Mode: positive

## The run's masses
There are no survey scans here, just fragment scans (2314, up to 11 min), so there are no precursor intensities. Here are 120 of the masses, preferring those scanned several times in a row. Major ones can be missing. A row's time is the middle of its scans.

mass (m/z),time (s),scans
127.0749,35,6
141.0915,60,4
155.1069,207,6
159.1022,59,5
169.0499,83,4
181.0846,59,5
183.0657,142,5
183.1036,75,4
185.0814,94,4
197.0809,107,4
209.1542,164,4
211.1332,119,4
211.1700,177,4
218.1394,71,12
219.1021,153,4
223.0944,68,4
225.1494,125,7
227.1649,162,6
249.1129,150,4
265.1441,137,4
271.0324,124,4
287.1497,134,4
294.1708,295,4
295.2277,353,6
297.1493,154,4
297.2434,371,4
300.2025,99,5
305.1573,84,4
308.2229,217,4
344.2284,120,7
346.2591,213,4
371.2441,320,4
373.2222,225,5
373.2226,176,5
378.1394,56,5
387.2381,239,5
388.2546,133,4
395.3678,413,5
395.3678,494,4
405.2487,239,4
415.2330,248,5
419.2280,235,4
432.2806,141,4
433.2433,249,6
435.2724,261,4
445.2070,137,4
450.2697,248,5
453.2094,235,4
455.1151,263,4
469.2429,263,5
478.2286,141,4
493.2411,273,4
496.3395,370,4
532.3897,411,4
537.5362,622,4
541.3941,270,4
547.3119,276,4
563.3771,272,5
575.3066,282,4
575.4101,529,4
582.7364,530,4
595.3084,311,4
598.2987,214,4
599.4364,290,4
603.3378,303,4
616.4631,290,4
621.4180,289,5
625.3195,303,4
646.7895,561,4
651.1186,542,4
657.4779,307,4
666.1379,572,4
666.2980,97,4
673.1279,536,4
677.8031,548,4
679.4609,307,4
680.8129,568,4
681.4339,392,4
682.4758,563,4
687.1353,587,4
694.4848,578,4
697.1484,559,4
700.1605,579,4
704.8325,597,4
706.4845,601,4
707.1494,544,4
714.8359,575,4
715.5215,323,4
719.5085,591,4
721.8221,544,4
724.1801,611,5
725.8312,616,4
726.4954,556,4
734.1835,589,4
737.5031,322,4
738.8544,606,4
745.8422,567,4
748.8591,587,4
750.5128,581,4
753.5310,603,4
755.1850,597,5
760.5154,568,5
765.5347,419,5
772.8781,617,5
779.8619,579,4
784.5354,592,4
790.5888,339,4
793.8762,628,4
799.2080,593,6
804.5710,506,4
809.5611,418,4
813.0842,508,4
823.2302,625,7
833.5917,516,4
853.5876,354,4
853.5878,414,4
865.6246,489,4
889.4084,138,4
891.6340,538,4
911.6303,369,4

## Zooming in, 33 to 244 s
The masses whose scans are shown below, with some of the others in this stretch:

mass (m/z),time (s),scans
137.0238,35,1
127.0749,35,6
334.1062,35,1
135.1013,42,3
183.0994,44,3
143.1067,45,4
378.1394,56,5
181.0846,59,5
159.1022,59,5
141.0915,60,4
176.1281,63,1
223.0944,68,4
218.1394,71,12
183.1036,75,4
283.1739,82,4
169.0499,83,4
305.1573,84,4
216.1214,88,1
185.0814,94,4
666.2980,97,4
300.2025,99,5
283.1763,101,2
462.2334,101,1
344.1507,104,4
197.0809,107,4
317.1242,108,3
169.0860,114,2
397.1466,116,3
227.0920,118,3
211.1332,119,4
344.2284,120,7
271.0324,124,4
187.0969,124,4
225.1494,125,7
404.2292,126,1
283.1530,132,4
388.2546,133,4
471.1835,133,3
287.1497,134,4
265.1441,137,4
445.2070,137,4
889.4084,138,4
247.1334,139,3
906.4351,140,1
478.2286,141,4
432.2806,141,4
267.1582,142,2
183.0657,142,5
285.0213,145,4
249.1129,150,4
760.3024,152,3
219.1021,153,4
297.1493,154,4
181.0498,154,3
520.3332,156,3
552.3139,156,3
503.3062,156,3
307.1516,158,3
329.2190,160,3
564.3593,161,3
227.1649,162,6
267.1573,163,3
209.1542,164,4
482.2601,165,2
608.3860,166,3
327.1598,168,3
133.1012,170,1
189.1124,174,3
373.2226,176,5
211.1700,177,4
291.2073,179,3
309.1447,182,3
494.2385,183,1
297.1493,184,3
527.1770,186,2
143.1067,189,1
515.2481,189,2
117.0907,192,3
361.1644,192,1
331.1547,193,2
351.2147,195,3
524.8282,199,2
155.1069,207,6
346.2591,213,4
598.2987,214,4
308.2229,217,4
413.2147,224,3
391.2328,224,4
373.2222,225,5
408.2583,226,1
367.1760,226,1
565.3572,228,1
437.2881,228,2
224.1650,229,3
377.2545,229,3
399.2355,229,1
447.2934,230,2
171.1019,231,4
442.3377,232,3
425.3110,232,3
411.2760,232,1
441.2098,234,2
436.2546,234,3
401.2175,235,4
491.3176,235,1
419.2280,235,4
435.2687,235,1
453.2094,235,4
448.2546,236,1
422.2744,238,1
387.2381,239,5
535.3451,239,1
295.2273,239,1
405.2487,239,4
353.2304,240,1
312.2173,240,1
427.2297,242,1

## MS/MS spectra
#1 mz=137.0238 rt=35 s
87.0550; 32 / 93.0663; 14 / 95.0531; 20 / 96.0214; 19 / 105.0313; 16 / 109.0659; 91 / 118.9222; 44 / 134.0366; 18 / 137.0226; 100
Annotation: Tentative composition C7H5O3+. Another ion of the same compound would help confirm this.

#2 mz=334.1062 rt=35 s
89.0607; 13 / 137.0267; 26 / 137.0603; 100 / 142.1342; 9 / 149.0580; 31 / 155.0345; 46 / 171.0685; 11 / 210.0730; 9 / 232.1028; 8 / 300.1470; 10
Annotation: Fragments with one fitting formula: 155.0345 C7H7O4+, 137.0603 C8H9O2+. Formula: undetermined. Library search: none.

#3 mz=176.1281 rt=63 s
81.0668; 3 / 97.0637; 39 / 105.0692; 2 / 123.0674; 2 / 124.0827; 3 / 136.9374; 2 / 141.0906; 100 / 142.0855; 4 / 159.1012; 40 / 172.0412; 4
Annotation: Ion C8H18NO3+, likely [M+NH4]+ of C8H14O3; structure open. Estimated probability 0.93.
Peak formulas, by exact mass:
159.1012 C8H15O3+
141.0906 C8H13O2+

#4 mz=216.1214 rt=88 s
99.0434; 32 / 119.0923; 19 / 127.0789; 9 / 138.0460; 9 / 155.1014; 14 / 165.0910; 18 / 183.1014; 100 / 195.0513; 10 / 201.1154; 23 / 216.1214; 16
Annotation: Formula: undetermined. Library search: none.

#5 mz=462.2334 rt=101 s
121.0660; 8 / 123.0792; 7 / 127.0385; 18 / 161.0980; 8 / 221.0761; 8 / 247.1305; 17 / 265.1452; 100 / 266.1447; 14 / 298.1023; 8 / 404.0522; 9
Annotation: Tentative composition C21H36NO10+. This scan alone may not settle the call. Estimated probability 0.81.
Peak formulas, by exact mass:
265.1452 C18H19NO+•
127.0385 C6H7O3+

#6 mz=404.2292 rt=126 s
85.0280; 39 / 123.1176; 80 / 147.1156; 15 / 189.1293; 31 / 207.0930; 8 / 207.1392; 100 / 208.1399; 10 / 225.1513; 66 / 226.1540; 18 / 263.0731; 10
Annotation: Fragments with one fitting formula: 85.0280 C4H5O2+. Formula: undetermined. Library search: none.

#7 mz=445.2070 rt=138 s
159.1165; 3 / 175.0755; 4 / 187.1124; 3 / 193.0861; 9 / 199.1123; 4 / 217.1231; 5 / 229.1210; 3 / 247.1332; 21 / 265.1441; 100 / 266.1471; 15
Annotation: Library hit: CC(C=CC1(O)C2(C)COC1(C)CC(OC1OC(CO)C(O)C(O)C1O)C2)=CC(=O)O; C21H32O10; [M+H]+. Regioisomers cannot be ruled out by MS2. Class: Lipids and lipid-like molecules / Prenol lipids.
Peak formulas, by exact mass:
265.1441 C15H21O4+
247.1332 C15H19O3+
217.1231 C14H17O2+
199.1123 C14H15O+
193.0861 C11H13O3+
187.1124 C13H15O+
175.0755 C11H11O2+
159.1165 C12H15+

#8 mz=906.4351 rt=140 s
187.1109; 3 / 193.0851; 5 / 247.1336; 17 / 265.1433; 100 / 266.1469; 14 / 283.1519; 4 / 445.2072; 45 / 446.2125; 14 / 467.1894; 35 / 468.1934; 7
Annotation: Elutes with scan 7, and together they fit one molecule, C21H32O10, as [M+H]+ there and [2M+NH4]+ here. Going by this scan only: Likely dihydrophaseic acid 4-O-glucoside, CC(C=CC1(O)C2(C)COC1(C)CC(OC1OC(CO)C(O)C(O)C1O)C2)=CC(=O)O or a close isomer (C21H32O10, [2M+NH4]+). Another ion of the same compound would help confirm this. Estimated probability 0.74.
Peak formulas, by exact mass:
467.1894 C23H31O10+
445.2072 C21H33O10+
265.1433 C15H21O4+
247.1336 C15H19O3+
193.0851 C11H13O3+

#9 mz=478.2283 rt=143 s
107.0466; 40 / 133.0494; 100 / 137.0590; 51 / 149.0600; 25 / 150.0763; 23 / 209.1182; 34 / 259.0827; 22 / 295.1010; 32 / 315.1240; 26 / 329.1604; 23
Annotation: Composition C21H36NO11+; not identified further. Estimated probability 0.98.
Peak formulas, by exact mass:
329.1604 C16H25O7+
315.1240 C18H19O5+
295.1010 C11H19O9+
259.0827 C14H13NO4+•
150.0763 C5H12NO4+
149.0600 C9H9O2+
137.0590 C8H9O2+
133.0494 C5H9O4+

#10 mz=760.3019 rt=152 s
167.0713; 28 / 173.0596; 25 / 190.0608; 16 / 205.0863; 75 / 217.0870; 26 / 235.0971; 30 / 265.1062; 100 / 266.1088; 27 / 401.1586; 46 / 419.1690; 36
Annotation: Formula C34H46O18, ion [M+NH4]+. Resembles Eleutheroside E (COc1cc(C2OCC3C(c4cc(OC)c(OC5OC(CO)C(O)C(O)C5O)c(OC)c4)OCC23)cc(OC)c1OC1OC(CO)C(O)C(O)C1O) but not peak for peak; possibly an isomer. Compound class: Lignan glycosides.
Peak formulas, by exact mass:
419.1690 C22H27O8+
401.1586 C22H25O7+
265.1062 C14H17O5+
235.0971 C13H15O4+
205.0863 C12H13O3+
173.0596 C11H9O2+

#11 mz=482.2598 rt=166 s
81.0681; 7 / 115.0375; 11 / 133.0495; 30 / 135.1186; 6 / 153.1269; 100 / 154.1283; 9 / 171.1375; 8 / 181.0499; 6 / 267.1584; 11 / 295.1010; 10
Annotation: Ion C21H40NO11+, likely [M+NH4]+ of C21H36O11; structure open. Estimated probability 0.93.
Peak formulas, by exact mass:
295.1010 C11H19O9+
181.0499 C9H9O4+
171.1375 C10H19O2+
153.1269 C10H17O+
133.0495 C5H9O4+

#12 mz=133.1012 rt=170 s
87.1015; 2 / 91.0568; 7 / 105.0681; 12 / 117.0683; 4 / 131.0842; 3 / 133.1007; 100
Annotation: Composition C10H13+; not identified further.

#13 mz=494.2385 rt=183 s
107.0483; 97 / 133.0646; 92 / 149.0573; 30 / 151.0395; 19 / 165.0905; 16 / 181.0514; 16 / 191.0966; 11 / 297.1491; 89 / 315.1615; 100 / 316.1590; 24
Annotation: Composition C25H36NO9+; not identified further. Estimated probability 0.94. Likely class: Diarylheptanoids.
Peak formulas, by exact mass:
316.1590 C11H26NO9+
315.1615 C22H21NO+•
297.1491 C19H21O3+
181.0514 C12H7NO+•
165.0905 C10H13O2+
151.0395 C8H7O3+
133.0646 C9H9O+
107.0483 C7H7O+

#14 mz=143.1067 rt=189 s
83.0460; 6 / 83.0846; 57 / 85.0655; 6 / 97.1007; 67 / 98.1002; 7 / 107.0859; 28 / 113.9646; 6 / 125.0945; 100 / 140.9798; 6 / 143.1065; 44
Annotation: Composition C8H15O2+; not identified further. Another ion of the same compound would help confirm this. Estimated probability 0.98.
Peak formulas, by exact mass:
143.1065 C8H15O2+ precursor
107.0859 C8H11+
97.1007 C7H13+
85.0655 C5H9O+
83.0846 C6H11+

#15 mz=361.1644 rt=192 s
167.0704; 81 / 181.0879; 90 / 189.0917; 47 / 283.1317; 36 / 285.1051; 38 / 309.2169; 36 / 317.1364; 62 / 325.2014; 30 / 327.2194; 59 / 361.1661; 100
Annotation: Composition C20H25O6+; not identified further. Much of the strong signal is not assigned to this ion.

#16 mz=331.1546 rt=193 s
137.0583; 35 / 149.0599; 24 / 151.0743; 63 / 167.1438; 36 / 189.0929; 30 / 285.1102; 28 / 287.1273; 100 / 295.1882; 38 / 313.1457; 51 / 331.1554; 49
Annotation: Ion C19H23O5+, likely [M+H]+ of C19H22O5; structure open. Estimated probability 0.96.
Peak formulas, by exact mass:
331.1554 C19H23O5+ precursor
287.1273 C17H19O4+
167.1438 C11H19O+
151.0743 C9H11O2+
149.0599 C9H9O2+
Candidates for C19H22O5 [M+H]+, with the chance of each:
0.43 Tetrahydrosappanone A Trimethyl Ether, COc1ccc2c(c1)OCC(Cc1ccc(OC)c(OC)c1)C2O
0.57 other

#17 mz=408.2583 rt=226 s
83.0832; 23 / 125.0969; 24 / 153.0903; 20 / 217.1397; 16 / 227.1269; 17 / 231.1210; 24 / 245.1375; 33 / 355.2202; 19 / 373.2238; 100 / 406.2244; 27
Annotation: Tentative composition C19H38NO8+. Another ion of the same compound would help confirm this.

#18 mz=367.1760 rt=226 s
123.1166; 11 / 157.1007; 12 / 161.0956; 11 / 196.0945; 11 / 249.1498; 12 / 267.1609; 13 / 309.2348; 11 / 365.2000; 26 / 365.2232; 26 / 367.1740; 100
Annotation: Fragments with one fitting formula: 157.1007 C12H13+, 123.1166 C9H15+. Formula: undetermined. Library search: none.

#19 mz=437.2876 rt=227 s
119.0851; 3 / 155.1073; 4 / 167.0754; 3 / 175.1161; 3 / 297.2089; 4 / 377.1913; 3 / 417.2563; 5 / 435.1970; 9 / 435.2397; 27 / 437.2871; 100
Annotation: Tentative composition C25H41O6+. This scan alone may not settle the call.

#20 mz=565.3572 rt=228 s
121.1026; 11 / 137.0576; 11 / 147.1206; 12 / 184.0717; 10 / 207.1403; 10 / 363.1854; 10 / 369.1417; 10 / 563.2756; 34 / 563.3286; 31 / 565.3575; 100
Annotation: Formula: undetermined. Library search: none.

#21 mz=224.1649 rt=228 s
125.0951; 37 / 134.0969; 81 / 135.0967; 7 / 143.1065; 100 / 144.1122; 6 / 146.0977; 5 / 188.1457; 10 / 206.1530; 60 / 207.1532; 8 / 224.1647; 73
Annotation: Ion C13H22NO2+, likely [M+H]+ of C13H21NO2; structure open. This scan alone may not settle the call. Estimated probability 0.92.
Peak formulas, by exact mass:
224.1647 C13H22NO2+ precursor
206.1530 C13H20NO+
143.1065 C8H15O2+
134.0969 C9H12N+
125.0951 C8H13O+

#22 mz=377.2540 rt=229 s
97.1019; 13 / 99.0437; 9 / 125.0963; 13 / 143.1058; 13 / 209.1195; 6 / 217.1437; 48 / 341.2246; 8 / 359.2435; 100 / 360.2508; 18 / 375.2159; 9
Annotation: Tentative composition C19H37O7+.
Peak formulas, by exact mass:
359.2435 C19H35O6+
217.1437 C11H21O4+
143.1058 C8H15O2+
125.0963 C8H13O+
99.0437 C5H7O2+
97.1019 C7H13+

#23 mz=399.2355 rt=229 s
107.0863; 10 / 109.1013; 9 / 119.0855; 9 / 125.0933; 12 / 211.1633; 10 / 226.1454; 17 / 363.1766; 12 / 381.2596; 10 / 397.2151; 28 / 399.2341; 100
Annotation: Fragments with one fitting formula: 119.0855 C9H11+, 109.1013 C8H13+. Formula: undetermined. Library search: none.

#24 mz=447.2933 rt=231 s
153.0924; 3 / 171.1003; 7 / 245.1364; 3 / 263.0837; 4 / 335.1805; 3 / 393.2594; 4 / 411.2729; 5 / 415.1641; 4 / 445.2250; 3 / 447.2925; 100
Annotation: Mass differences fit 2 H2O to 411.2729. Formula: undetermined. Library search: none.

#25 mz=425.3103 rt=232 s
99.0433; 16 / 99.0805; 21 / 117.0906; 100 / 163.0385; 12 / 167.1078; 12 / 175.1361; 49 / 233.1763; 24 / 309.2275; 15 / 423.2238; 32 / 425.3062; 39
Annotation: Likely PPG (7), CC(O)COC(C)COC(C)COC(C)COC(C)COC(C)COC(C)CO (C21H44O8, [M+H]+). Estimated probability 0.83.
Peak formulas, by exact mass:
425.3062 C21H45O8+ precursor
309.2275 C15H33O6+
117.0906 C6H13O2+
99.0805 C6H11O+
99.0433 C5H7O2+
Candidates for C21H44O8 [M+H]+, with the chance of each:
0.83 PPG (7), CC(O)COC(C)COC(C)COC(C)COC(C)COC(C)COC(C)CO
0.17 other

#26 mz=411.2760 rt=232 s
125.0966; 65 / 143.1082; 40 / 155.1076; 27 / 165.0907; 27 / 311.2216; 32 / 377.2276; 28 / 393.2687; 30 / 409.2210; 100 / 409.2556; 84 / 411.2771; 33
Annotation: Fragments with one fitting formula: 125.0966 C8H13O+. Formula: undetermined. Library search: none.

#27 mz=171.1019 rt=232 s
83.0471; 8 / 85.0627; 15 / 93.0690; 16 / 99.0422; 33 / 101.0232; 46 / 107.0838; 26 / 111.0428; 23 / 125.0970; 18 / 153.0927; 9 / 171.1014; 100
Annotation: Tentative composition C9H15O3+. This scan alone may not settle the call.

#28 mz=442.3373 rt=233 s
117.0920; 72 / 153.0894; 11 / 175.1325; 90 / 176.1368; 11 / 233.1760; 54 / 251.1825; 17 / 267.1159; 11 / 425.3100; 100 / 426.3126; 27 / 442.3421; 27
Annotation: Elutes with scan 25, and together they fit one molecule, C21H44O8, as [M+H]+ there and [M+NH4]+ here. That would make the ion C21H48NO8+.

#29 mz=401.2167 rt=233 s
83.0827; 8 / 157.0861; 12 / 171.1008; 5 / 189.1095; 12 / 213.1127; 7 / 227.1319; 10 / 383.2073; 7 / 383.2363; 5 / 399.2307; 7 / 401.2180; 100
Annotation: Ion C20H33O8+, likely [M+H]+ of C20H32O8; structure open.

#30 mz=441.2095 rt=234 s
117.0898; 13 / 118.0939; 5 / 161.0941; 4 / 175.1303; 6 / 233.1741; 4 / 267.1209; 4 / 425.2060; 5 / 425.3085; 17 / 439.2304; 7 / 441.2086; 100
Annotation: Composition C20H34NaO9+; not identified further. Another ion of the same compound would help confirm this.

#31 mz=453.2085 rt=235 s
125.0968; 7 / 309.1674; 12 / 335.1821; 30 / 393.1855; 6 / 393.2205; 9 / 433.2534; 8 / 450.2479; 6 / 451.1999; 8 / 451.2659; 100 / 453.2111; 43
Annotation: Tentative composition C21H34NaO9+. Another ion of the same compound would help confirm this.

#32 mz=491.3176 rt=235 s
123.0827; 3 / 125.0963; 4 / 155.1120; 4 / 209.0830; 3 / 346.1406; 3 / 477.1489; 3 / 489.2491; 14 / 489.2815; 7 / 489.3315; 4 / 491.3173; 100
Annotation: Fragments with one fitting formula: 125.0963 C8H13O+. Formula: undetermined. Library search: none.

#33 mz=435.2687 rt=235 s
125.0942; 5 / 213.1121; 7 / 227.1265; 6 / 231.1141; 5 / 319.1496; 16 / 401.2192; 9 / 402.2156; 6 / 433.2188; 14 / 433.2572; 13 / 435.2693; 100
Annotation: Formula: undetermined. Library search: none.

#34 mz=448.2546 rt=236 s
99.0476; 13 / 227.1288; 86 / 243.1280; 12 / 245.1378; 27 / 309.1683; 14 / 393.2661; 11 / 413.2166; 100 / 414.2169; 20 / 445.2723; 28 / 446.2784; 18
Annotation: Tentative composition C21H38NO9+. Another ion of the same compound would help confirm this.

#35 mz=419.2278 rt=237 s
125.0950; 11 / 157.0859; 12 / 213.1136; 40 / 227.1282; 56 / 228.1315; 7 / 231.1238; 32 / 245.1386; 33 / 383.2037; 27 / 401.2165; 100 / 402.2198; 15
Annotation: Tentative composition C21H31N4O5+. This scan alone may not settle the call. Estimated probability 0.81.
Peak formulas, by exact mass:
401.2165 C21H29N4O4+
231.1238 C12H15N4O+
213.1136 C12H13N4+
157.0859 C8H13O3+

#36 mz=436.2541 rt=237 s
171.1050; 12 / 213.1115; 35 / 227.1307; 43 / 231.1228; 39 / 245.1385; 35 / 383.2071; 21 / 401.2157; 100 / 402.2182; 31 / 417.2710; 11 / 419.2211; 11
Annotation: Composition C20H38NO9+; not identified further. Estimated probability 0.99. Likely class: Glycerolipids.
Peak formulas, by exact mass:
401.2157 C20H33O8+
383.2071 C20H31O7+
245.1385 C12H21O5+
231.1228 C11H19O5+
227.1307 C15H17NO+•
213.1115 C11H17O4+
171.1050 C12H13N+•

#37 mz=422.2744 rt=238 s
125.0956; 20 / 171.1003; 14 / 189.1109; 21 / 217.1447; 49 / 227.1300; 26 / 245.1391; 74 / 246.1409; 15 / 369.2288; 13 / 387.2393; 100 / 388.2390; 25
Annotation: Tentative composition C20H40NO8+. Another ion of the same compound would help confirm this. Estimated probability 0.76.
Peak formulas, by exact mass:
387.2393 C20H35O7+
245.1391 C12H21O5+
227.1300 C15H17NO+•
125.0956 C8H13O+

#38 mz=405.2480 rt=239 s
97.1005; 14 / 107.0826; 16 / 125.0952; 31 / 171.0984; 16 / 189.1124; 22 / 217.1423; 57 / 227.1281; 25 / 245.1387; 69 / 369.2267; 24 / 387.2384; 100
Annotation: Tentative composition C20H37O8+.
Peak formulas, by exact mass:
387.2384 C20H35O7+
369.2267 C20H33O6+
245.1387 C12H21O5+
227.1281 C12H19O4+
189.1124 C9H17O4+
125.0952 C8H13O+
97.1005 C7H13+

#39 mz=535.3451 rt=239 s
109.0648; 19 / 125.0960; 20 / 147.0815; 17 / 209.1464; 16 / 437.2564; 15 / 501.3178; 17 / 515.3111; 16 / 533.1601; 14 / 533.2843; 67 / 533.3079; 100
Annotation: Fragments with one fitting formula: 125.0960 C8H13O+, 109.0648 C7H9O+. Formula: undetermined. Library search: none.

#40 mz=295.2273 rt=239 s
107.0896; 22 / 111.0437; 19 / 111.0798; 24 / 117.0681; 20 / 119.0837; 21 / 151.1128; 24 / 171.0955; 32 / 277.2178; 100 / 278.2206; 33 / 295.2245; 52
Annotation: Mass differences fit H2O to 277.2178. Formula: undetermined. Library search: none.

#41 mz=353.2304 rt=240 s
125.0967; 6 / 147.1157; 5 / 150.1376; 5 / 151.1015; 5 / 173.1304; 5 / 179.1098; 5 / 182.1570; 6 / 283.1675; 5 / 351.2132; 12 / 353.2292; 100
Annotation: Fragments with one fitting formula: 125.0967 C8H13O+. Formula: undetermined. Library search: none.

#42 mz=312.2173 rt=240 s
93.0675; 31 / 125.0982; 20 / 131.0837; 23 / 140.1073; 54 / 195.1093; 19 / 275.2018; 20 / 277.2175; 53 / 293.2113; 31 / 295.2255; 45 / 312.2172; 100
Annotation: Tentative composition C17H30NO4+. Much of the strong signal is not assigned to this ion.

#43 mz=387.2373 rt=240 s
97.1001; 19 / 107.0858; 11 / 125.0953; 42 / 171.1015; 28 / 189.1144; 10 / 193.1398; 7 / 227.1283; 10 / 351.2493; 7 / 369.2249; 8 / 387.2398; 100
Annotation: Ion C20H35O7+, likely [M+H]+ of C20H34O7; structure open. Estimated probability 0.74.
Peak formulas, by exact mass:
387.2398 C20H35O7+ precursor
227.1283 C12H19O4+
171.1015 C9H15O3+
125.0953 C8H13O+
107.0858 C8H11+

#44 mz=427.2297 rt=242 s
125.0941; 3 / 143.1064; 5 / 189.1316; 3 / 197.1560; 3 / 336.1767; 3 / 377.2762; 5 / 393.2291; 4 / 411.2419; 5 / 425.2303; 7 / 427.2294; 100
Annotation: Tentative composition C20H36NaO8+. This scan alone may not settle the call.

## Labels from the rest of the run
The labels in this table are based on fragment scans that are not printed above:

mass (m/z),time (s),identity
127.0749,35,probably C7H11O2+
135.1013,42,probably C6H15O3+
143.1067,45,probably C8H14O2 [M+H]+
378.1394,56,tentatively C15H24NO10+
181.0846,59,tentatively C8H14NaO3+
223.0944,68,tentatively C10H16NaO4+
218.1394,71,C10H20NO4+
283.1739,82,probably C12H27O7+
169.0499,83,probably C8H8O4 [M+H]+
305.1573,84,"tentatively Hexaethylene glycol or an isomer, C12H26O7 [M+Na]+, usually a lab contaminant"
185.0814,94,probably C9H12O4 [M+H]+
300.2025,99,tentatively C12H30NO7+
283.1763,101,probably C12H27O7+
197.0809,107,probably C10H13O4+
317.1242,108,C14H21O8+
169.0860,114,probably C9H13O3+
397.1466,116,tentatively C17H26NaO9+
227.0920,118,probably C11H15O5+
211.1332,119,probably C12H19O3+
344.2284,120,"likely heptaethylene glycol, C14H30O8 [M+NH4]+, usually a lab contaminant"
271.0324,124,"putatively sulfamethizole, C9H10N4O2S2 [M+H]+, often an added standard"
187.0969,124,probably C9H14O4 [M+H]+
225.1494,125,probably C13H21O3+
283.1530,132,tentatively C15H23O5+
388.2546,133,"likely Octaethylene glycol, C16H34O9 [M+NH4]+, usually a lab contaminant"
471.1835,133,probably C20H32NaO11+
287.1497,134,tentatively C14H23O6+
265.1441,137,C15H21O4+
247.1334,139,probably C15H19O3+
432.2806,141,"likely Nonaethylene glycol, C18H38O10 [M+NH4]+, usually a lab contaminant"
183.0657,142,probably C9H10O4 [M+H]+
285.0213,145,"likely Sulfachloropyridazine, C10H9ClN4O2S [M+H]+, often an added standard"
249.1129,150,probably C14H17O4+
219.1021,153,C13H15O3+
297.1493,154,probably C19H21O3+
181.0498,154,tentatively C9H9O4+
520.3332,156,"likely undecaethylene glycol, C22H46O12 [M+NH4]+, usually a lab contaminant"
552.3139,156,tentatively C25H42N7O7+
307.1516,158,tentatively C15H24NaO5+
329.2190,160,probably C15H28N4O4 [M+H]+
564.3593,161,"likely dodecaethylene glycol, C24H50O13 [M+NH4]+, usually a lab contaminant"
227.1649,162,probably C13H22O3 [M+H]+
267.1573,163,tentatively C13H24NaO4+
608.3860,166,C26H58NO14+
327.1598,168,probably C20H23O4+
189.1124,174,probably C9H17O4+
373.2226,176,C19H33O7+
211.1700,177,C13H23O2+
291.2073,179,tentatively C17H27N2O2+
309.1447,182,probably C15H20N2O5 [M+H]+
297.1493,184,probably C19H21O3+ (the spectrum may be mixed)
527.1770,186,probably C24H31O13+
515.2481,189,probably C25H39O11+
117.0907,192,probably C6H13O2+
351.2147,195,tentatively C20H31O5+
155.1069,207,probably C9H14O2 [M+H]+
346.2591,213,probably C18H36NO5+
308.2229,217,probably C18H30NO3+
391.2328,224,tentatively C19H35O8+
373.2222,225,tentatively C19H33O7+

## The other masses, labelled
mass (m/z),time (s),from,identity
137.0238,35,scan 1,tentatively C7H5O3+
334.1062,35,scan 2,not assigned
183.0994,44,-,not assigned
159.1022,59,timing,probably [M+H]+ of the molecule that gives 176.1281 (C8H14O3)
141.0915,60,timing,probably [M+H-H2O]+ of the molecule that gives 176.1281 (C8H14O3)
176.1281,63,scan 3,probably C8H14O3 [M+NH4]+
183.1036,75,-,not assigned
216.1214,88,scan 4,not assigned
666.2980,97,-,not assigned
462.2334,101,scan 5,tentatively C21H36NO10+
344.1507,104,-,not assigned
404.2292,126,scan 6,not assigned
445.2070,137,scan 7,"putatively CC(C=CC1(O)C2(C)COC1(C)CC(OC1OC(CO)C(O)C(O)C1O)C2)=CC(=O)O or an isomer, C21H32O10 [M+H]+"
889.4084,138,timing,probably [2M+H]+ of the molecule that gives 445.2070 (C21H32O10)
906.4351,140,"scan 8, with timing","likely dihydrophaseic acid 4-O-glucoside or an isomer, C21H32O10 [2M+NH4]+, though it may just be [2M+NH4]+ of the molecule that gives 445.2070 (C21H32O10)"
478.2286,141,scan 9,C21H36NO11+
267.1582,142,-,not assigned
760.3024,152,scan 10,"tentatively Eleutheroside E or an isomer, C34H46O18 [M+NH4]+"
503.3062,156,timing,"probably [M+H]+ of the molecule that gives 520.3332 (likely undecaethylene glycol), usually a lab contaminant"
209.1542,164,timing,probably [M+H-H2O]+ of the molecule that gives 227.1649 (C13H22O3)
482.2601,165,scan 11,probably C21H36O11 [M+NH4]+
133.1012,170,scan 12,probably C10H13+
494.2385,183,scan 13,C25H36NO9+
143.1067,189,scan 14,probably C8H15O2+
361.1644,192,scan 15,probably C20H25O6+ (the spectrum may be mixed)
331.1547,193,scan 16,probably C19H22O5 [M+H]+
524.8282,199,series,"likely an ethoxylated polymer, in a series 44.026 Da apart in neutral mass"
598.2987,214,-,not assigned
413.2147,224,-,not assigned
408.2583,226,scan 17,tentatively C19H38NO8+
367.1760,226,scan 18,not assigned
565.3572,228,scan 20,not assigned
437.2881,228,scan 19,tentatively C25H41O6+
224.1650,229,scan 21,probably C13H21NO2 [M+H]+
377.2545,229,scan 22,tentatively C19H37O7+
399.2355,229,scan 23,not assigned
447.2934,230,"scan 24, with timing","probably [M+Na]+ of the molecule that gives 425.3110 (likely PPG (7)), usually a lab contaminant"
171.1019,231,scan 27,tentatively C9H15O3+
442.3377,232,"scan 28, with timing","probably [M+NH4]+ of the molecule that gives 425.3110 (likely PPG (7)), usually a lab contaminant"
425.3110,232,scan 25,"likely PPG (7), C21H44O8 [M+H]+, usually a lab contaminant"
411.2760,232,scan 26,not assigned
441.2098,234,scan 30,probably C20H34NaO9+
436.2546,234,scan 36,C20H38NO9+
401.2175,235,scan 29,probably C20H32O8 [M+H]+
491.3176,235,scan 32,not assigned
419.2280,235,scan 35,tentatively C21H31N4O5+
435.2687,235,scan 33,not assigned
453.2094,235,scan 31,tentatively C21H34NaO9+
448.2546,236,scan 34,tentatively C21H38NO9+
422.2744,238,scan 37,tentatively C20H40NO8+
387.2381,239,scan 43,probably C20H34O7 [M+H]+
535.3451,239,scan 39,not assigned
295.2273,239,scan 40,not assigned
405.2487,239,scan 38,tentatively C20H37O8+
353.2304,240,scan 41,not assigned
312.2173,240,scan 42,tentatively C17H30NO4+ (the spectrum may be mixed)
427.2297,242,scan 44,tentatively C20H36NaO8+

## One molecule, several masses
- At 63 s, 3 masses probably come from one molecule, C8H14O3: 176.1281 [M+NH4]+, 159.1022 [M+H]+ and 141.0915 [M+H-H2O]+.
- At 137 s, 2 masses probably come from one molecule, putatively CC(C=CC1(O)C2(C)COC1(C)CC(OC1OC(CO)C(O)C(O)C1O)C2)=CC(=O)O or an isomer (C21H32O10): 445.2070 [M+H]+ and 889.4084 [2M+H]+.
- At 156 s, 2 masses probably come from one molecule, likely undecaethylene glycol (C22H46O12), usually a lab contaminant: 520.3332 [M+NH4]+ and 503.3062 [M+H]+.
- At 162 s, 2 masses probably come from one molecule, C13H22O3: 227.1649 [M+H]+ and 209.1542 [M+H-H2O]+.
- At 232 s, 3 masses probably come from one molecule, likely PPG (7) (C21H44O8), usually a lab contaminant: 425.3110 [M+H]+, 447.2934 [M+Na]+ and 442.3377 [M+NH4]+.